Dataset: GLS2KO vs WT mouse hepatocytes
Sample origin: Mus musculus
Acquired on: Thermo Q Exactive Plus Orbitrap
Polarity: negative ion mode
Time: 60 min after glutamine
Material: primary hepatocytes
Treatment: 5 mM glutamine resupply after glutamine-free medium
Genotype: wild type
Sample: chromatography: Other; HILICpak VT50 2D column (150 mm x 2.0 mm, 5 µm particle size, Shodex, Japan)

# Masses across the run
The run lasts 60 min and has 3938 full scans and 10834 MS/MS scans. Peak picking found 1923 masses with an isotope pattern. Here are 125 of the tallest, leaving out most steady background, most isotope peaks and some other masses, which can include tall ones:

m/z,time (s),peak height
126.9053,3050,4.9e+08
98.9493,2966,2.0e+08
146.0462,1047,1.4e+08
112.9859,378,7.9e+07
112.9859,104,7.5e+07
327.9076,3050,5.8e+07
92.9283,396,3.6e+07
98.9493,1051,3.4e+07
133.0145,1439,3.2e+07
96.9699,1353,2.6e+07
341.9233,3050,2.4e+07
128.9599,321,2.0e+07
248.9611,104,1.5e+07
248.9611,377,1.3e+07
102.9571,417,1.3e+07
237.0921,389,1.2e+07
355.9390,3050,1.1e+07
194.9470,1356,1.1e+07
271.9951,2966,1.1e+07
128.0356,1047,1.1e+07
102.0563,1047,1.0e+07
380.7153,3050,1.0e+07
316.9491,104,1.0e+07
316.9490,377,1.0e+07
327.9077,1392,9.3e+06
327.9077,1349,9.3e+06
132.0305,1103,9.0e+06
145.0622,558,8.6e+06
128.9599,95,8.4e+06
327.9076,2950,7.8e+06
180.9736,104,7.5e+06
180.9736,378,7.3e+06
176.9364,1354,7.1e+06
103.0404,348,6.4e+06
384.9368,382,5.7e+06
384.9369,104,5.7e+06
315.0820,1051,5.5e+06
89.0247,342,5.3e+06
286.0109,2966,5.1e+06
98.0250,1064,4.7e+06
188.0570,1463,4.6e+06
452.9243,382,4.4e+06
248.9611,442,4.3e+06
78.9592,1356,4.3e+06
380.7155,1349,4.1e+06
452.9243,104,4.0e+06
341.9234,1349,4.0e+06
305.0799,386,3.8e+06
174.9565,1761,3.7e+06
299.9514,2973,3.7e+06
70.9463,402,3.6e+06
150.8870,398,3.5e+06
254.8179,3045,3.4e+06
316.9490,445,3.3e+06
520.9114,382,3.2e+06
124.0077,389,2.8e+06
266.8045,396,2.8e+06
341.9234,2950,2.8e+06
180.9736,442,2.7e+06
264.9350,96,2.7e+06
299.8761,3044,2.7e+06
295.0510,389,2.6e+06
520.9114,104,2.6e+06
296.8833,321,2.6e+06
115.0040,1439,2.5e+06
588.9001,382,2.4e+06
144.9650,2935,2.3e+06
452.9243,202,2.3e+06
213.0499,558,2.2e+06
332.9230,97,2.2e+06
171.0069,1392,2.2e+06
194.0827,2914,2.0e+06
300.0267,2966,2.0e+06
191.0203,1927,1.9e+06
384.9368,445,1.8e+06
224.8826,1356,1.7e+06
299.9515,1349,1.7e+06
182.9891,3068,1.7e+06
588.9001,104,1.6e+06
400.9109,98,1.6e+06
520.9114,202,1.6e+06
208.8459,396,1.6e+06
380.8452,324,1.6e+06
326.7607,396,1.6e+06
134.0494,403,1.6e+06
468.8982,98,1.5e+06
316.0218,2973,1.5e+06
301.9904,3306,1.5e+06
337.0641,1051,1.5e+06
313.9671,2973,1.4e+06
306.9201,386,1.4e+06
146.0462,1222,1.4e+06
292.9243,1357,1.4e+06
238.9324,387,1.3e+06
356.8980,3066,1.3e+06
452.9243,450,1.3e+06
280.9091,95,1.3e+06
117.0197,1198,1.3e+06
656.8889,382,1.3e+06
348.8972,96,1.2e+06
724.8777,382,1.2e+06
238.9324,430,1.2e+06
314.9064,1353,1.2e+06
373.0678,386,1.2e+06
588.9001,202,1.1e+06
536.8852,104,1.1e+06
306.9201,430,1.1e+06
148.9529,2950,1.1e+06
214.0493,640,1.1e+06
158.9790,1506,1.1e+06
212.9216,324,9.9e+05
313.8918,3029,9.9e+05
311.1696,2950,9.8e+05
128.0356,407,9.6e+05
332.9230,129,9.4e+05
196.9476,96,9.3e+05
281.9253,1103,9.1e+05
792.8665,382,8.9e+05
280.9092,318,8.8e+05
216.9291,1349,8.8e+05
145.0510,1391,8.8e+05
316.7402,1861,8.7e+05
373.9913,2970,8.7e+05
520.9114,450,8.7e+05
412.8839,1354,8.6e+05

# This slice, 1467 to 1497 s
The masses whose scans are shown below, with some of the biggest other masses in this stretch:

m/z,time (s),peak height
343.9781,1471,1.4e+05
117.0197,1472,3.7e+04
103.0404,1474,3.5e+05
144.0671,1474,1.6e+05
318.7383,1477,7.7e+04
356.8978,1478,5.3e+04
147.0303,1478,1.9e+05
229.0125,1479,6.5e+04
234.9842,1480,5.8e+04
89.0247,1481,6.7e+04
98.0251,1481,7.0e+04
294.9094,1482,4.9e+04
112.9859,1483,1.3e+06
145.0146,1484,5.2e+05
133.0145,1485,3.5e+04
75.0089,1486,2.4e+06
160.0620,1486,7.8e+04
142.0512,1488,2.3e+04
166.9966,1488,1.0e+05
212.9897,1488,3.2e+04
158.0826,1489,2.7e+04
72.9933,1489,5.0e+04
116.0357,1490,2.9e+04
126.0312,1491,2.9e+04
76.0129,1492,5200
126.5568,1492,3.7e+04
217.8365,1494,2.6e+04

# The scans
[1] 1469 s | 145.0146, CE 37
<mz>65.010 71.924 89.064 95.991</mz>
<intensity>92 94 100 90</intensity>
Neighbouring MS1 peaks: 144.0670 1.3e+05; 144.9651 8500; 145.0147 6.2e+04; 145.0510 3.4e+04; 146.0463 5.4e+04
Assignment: Ion formula C5H5O5-; adduct and structure open. Much of the strong signal is not assigned to this ion.

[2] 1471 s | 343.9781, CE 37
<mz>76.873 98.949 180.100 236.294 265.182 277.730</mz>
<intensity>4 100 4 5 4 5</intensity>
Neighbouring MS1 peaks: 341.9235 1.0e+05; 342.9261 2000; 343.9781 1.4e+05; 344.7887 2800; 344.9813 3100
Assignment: Reads as inorganic or metal-containing ion. Estimated probability 0.65.

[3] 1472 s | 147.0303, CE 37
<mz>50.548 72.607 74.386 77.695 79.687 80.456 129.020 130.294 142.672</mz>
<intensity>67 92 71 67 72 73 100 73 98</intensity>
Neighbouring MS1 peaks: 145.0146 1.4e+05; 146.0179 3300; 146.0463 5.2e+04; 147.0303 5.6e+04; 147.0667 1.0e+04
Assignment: Ion formula C5H7O5-; adduct and structure open. This scan alone may not settle the call. Much of the strong signal is not assigned to this ion.

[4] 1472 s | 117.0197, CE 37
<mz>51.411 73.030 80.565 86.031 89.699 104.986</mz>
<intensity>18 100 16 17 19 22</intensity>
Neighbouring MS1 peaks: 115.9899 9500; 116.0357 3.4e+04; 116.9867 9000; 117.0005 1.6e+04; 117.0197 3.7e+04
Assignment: Ion formula C4H5O4-; adduct and structure open. Estimated probability 1.00.
Fragment ions:
- 73.030: C3H5O2- loss of CO2

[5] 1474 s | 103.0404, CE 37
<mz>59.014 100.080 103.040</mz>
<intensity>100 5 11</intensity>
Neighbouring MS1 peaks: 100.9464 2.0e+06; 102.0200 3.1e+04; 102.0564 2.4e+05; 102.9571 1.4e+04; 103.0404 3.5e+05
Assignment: Ion formula C4H7O3-; adduct and structure open. This scan alone may not settle the call. Estimated probability 0.98.
Fragment ions:
- 59.014: C2H3O2- loss of C2H4O
- 103.040: precursor

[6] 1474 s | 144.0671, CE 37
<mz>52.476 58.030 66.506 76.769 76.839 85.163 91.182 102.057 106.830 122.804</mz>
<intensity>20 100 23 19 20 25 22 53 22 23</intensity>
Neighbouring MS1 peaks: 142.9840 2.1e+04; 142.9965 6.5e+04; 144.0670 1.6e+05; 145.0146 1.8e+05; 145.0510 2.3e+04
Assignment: Ion formula C6H10NO3-; adduct and structure open. Possibly formed in the source. Much of the strong signal is not assigned to this ion.

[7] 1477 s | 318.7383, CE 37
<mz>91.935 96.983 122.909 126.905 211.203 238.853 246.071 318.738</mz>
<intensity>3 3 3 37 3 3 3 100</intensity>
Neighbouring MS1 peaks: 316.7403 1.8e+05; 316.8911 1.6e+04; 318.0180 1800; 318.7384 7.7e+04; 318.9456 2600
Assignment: Reads as inorganic or metal-containing ion. Estimated probability 0.65.

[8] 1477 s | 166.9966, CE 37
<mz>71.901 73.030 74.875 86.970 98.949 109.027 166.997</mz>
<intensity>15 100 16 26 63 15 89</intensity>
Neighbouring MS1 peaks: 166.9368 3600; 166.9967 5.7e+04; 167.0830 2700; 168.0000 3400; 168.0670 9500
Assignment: Ion formula C5H4NaO5-; adduct and structure open. Another ion of the same compound would help confirm this. Much of the strong signal is not assigned to this ion.

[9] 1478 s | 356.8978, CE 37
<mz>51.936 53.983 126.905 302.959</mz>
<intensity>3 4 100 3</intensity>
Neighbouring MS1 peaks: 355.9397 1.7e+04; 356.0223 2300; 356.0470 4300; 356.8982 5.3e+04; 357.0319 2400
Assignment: Reads as inorganic or metal-containing ion. Estimated probability 0.65.

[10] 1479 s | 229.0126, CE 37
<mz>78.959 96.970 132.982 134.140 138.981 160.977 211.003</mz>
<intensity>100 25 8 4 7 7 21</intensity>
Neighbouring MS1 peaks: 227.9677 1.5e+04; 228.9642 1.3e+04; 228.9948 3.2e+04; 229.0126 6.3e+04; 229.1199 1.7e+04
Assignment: Tentatively Ribose-5-phosphate, O=CC(O)C(O)C(O)COP(=O)(O)O (C5H11O8P, [M-H]-). Estimated probability 0.53.
Fragment ions:
- 78.959: O3P-
- 96.970: H2O4P-
- 138.981: C2H4O5P- loss of C3H6O3
- 211.003: C5H8O7P- loss of H2O
Candidates for C5H11O8P [M-H]-, with the chance of each:
- Ribose-5-phosphate, O=CC(O)C(O)C(O)COP(=O)(O)O, p=0.53
- Ribose 5-phosphate, O=P(O)(O)OCC1OC(O)C(O)C1O, p=0.08
- ribose 1-phosphate, O=P(O)(O)OC1OC(CO)C(O)C1O, p=0.06
- none of these, p=0.33

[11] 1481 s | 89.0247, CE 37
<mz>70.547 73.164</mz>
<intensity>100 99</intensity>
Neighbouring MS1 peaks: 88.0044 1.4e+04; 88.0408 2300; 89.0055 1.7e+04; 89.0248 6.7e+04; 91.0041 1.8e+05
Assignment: Ion formula C3H5O3-; adduct and structure open. This scan alone may not settle the call. Much of the strong signal is not assigned to this ion.

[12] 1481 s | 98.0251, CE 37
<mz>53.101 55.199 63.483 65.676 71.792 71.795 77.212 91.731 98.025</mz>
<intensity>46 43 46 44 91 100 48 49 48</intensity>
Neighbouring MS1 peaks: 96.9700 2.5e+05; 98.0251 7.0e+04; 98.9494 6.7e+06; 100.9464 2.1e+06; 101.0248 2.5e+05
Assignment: Tentative composition C4H4NO2-. Another ion of the same compound would help confirm this. Much of the strong signal is not assigned to this ion.

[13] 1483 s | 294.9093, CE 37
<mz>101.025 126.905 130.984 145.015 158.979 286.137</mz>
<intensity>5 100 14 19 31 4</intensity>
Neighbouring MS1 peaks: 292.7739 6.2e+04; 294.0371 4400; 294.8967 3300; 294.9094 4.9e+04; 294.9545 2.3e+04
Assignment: Reads as inorganic or metal-containing ion. Estimated probability 0.80.

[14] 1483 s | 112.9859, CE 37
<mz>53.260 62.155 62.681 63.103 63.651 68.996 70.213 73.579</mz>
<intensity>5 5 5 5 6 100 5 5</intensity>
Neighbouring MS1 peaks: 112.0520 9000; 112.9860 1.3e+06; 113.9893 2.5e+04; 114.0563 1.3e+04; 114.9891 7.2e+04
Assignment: Tentatively Trifluoroacetic acid, O=C(O)C(F)(F)F (C2HF3O2, [M-H]-). This scan alone may not settle the call. Estimated probability 0.55.
Fragment ions:
- 68.996: CF3- loss of CO2
Candidates for C2HF3O2 [M-H]-, with the chance of each:
- Trifluoroacetic acid, O=C(O)C(F)(F)F, p=0.55
- 2,2-difluoro-2-hydroxyacetyl fluoride, O=C(F)C(O)(F)F, p=0.11
- fluoro 2,2-difluoroacetate, O=C(OF)C(F)F, p=0.03
- none of these, p=0.31

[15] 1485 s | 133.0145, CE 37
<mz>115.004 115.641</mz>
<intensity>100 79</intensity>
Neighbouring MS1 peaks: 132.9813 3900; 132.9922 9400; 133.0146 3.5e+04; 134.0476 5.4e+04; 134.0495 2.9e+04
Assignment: Ion formula C4H5O5-; adduct and structure open. This scan alone may not settle the call. Estimated probability 0.98.
Fragment ions:
- 115.004: C4H3O4- loss of H2O

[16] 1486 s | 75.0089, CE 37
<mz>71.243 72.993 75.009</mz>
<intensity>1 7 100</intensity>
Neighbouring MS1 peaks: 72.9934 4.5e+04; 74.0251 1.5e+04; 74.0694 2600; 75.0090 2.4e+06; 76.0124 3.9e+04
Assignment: Ion formula C2H3O3-; adduct and structure open. This scan alone may not settle the call.

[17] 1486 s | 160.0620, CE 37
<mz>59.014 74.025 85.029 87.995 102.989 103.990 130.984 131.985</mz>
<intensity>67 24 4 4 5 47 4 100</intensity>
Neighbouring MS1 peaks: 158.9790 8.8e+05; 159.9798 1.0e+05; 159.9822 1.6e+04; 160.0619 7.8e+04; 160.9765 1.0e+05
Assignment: Ion formula C6H10NO4-; adduct and structure open. Much of the strong signal is not assigned to this ion. The spectrum may be mixed.

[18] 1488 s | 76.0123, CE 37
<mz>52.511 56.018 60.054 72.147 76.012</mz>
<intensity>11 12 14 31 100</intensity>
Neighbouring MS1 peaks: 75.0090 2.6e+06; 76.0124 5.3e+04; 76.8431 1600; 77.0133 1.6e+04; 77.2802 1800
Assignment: Ion formula C2H3O3-; adduct and structure open. The selected precursor is its M+1 isotope peak.

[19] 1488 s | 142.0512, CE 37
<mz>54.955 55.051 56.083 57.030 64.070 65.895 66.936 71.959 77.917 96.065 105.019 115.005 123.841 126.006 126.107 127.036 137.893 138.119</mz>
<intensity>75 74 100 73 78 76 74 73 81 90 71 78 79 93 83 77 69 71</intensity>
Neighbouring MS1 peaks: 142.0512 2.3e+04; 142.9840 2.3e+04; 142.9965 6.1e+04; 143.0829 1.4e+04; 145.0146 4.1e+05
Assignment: Tentative composition C6H8NO3-. Much of the strong signal is not assigned to this ion.

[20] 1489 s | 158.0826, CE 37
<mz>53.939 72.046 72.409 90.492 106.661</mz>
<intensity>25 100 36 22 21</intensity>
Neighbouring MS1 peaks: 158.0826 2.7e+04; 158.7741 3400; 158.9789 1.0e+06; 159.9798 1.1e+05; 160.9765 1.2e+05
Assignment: Tentative composition C7H12NO3-. This scan alone may not settle the call. Much of the strong signal is not assigned to this ion.

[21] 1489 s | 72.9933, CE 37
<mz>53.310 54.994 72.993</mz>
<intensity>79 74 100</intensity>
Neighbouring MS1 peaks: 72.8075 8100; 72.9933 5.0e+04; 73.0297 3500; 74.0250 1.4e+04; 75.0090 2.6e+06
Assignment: Ion formula C2HO3-; adduct and structure open. Another ion of the same compound would help confirm this.

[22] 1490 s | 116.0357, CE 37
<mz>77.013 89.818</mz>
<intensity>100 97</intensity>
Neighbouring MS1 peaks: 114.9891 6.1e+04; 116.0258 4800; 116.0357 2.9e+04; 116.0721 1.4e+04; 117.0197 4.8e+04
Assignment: Tentative composition C4H6NO3-. This scan alone may not settle the call.

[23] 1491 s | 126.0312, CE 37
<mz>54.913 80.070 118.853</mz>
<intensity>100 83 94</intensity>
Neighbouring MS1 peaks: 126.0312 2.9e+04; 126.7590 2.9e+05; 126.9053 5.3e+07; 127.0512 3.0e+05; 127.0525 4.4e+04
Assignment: Tentative composition C4H4N3O2-. Much of the strong signal is not assigned to this ion. The spectrum may be mixed.

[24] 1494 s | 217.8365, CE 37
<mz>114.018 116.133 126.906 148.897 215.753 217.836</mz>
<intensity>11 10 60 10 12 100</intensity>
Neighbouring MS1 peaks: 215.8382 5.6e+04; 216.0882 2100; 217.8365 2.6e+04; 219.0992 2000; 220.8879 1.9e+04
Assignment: Reads as inorganic or metal-containing ion. Estimated probability 0.65.

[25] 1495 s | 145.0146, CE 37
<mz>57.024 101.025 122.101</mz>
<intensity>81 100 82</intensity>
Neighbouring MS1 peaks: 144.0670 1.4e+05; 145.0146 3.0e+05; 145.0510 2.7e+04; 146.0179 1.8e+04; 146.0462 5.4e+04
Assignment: C5H5O5-; most likely C5H6O5 as [M-H]-. No structure assigned.

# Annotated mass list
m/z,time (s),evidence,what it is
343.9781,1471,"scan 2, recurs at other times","probably an inorganic or metal-containing ion (perhaps background, or a peak's tail)"
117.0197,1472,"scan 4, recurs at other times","C4H5O4- (perhaps background, or a peak's tail)"
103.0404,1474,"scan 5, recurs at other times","probably C4H7O3- (perhaps background, or a peak's tail)"
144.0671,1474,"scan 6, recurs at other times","probably C6H10NO3- (the spectrum may be mixed) (perhaps background, or a peak's tail)"
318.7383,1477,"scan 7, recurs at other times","probably an inorganic or metal-containing ion (perhaps background, or a peak's tail)"
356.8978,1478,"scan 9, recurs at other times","probably an inorganic or metal-containing ion (perhaps background, or a peak's tail)"
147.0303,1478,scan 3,probably C5H7O5- (the spectrum may be mixed)
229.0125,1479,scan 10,"tentatively Ribose-5-phosphate, C5H11O8P [M-H]-"
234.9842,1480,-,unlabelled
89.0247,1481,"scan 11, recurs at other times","probably C3H5O3- (the spectrum may be mixed) (perhaps background, or a peak's tail)"
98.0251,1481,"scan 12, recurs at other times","tentatively C4H4NO2- (the spectrum may be mixed) (perhaps background, or a peak's tail)"
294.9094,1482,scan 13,probably an inorganic or metal-containing ion
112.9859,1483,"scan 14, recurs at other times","tentatively Trifluoroacetic acid, C2HF3O2 [M-H]-, usually a lab contaminant (perhaps background, or a peak's tail)"
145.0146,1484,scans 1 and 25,probably C5H6O5 [M-H]-
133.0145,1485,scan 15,probably C4H5O5-
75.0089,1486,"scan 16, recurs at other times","probably C2H3O3- (perhaps background, or a peak's tail)"
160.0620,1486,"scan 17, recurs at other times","probably C6H10NO4- (the spectrum may be mixed) (perhaps background, or a peak's tail)"
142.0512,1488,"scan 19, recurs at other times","tentatively C6H8NO3- (the spectrum may be mixed) (perhaps background, or a peak's tail)"
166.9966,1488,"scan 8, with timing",probably [M+Na-2H]- of the molecule that gives 145.0146 (C5H6O5)
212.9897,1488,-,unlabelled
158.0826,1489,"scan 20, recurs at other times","tentatively C7H12NO3- (the spectrum may be mixed) (perhaps background, or a peak's tail)"
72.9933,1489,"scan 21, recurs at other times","probably C2HO3- (perhaps background, or a peak's tail)"
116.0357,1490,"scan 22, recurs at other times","tentatively C4H6NO3- (perhaps background, or a peak's tail)"
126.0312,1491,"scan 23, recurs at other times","tentatively C4H4N3O2- (the spectrum may be mixed) (perhaps background, or a peak's tail)"
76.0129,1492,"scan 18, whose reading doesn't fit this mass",unlabelled
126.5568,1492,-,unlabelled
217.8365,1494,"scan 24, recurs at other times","probably an inorganic or metal-containing ion (perhaps background, or a peak's tail)"

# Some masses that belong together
- At 1484 s, 2 masses probably come from one molecule, C5H6O5: 145.0146 [M-H]- and 166.9966 [M+Na-2H]-.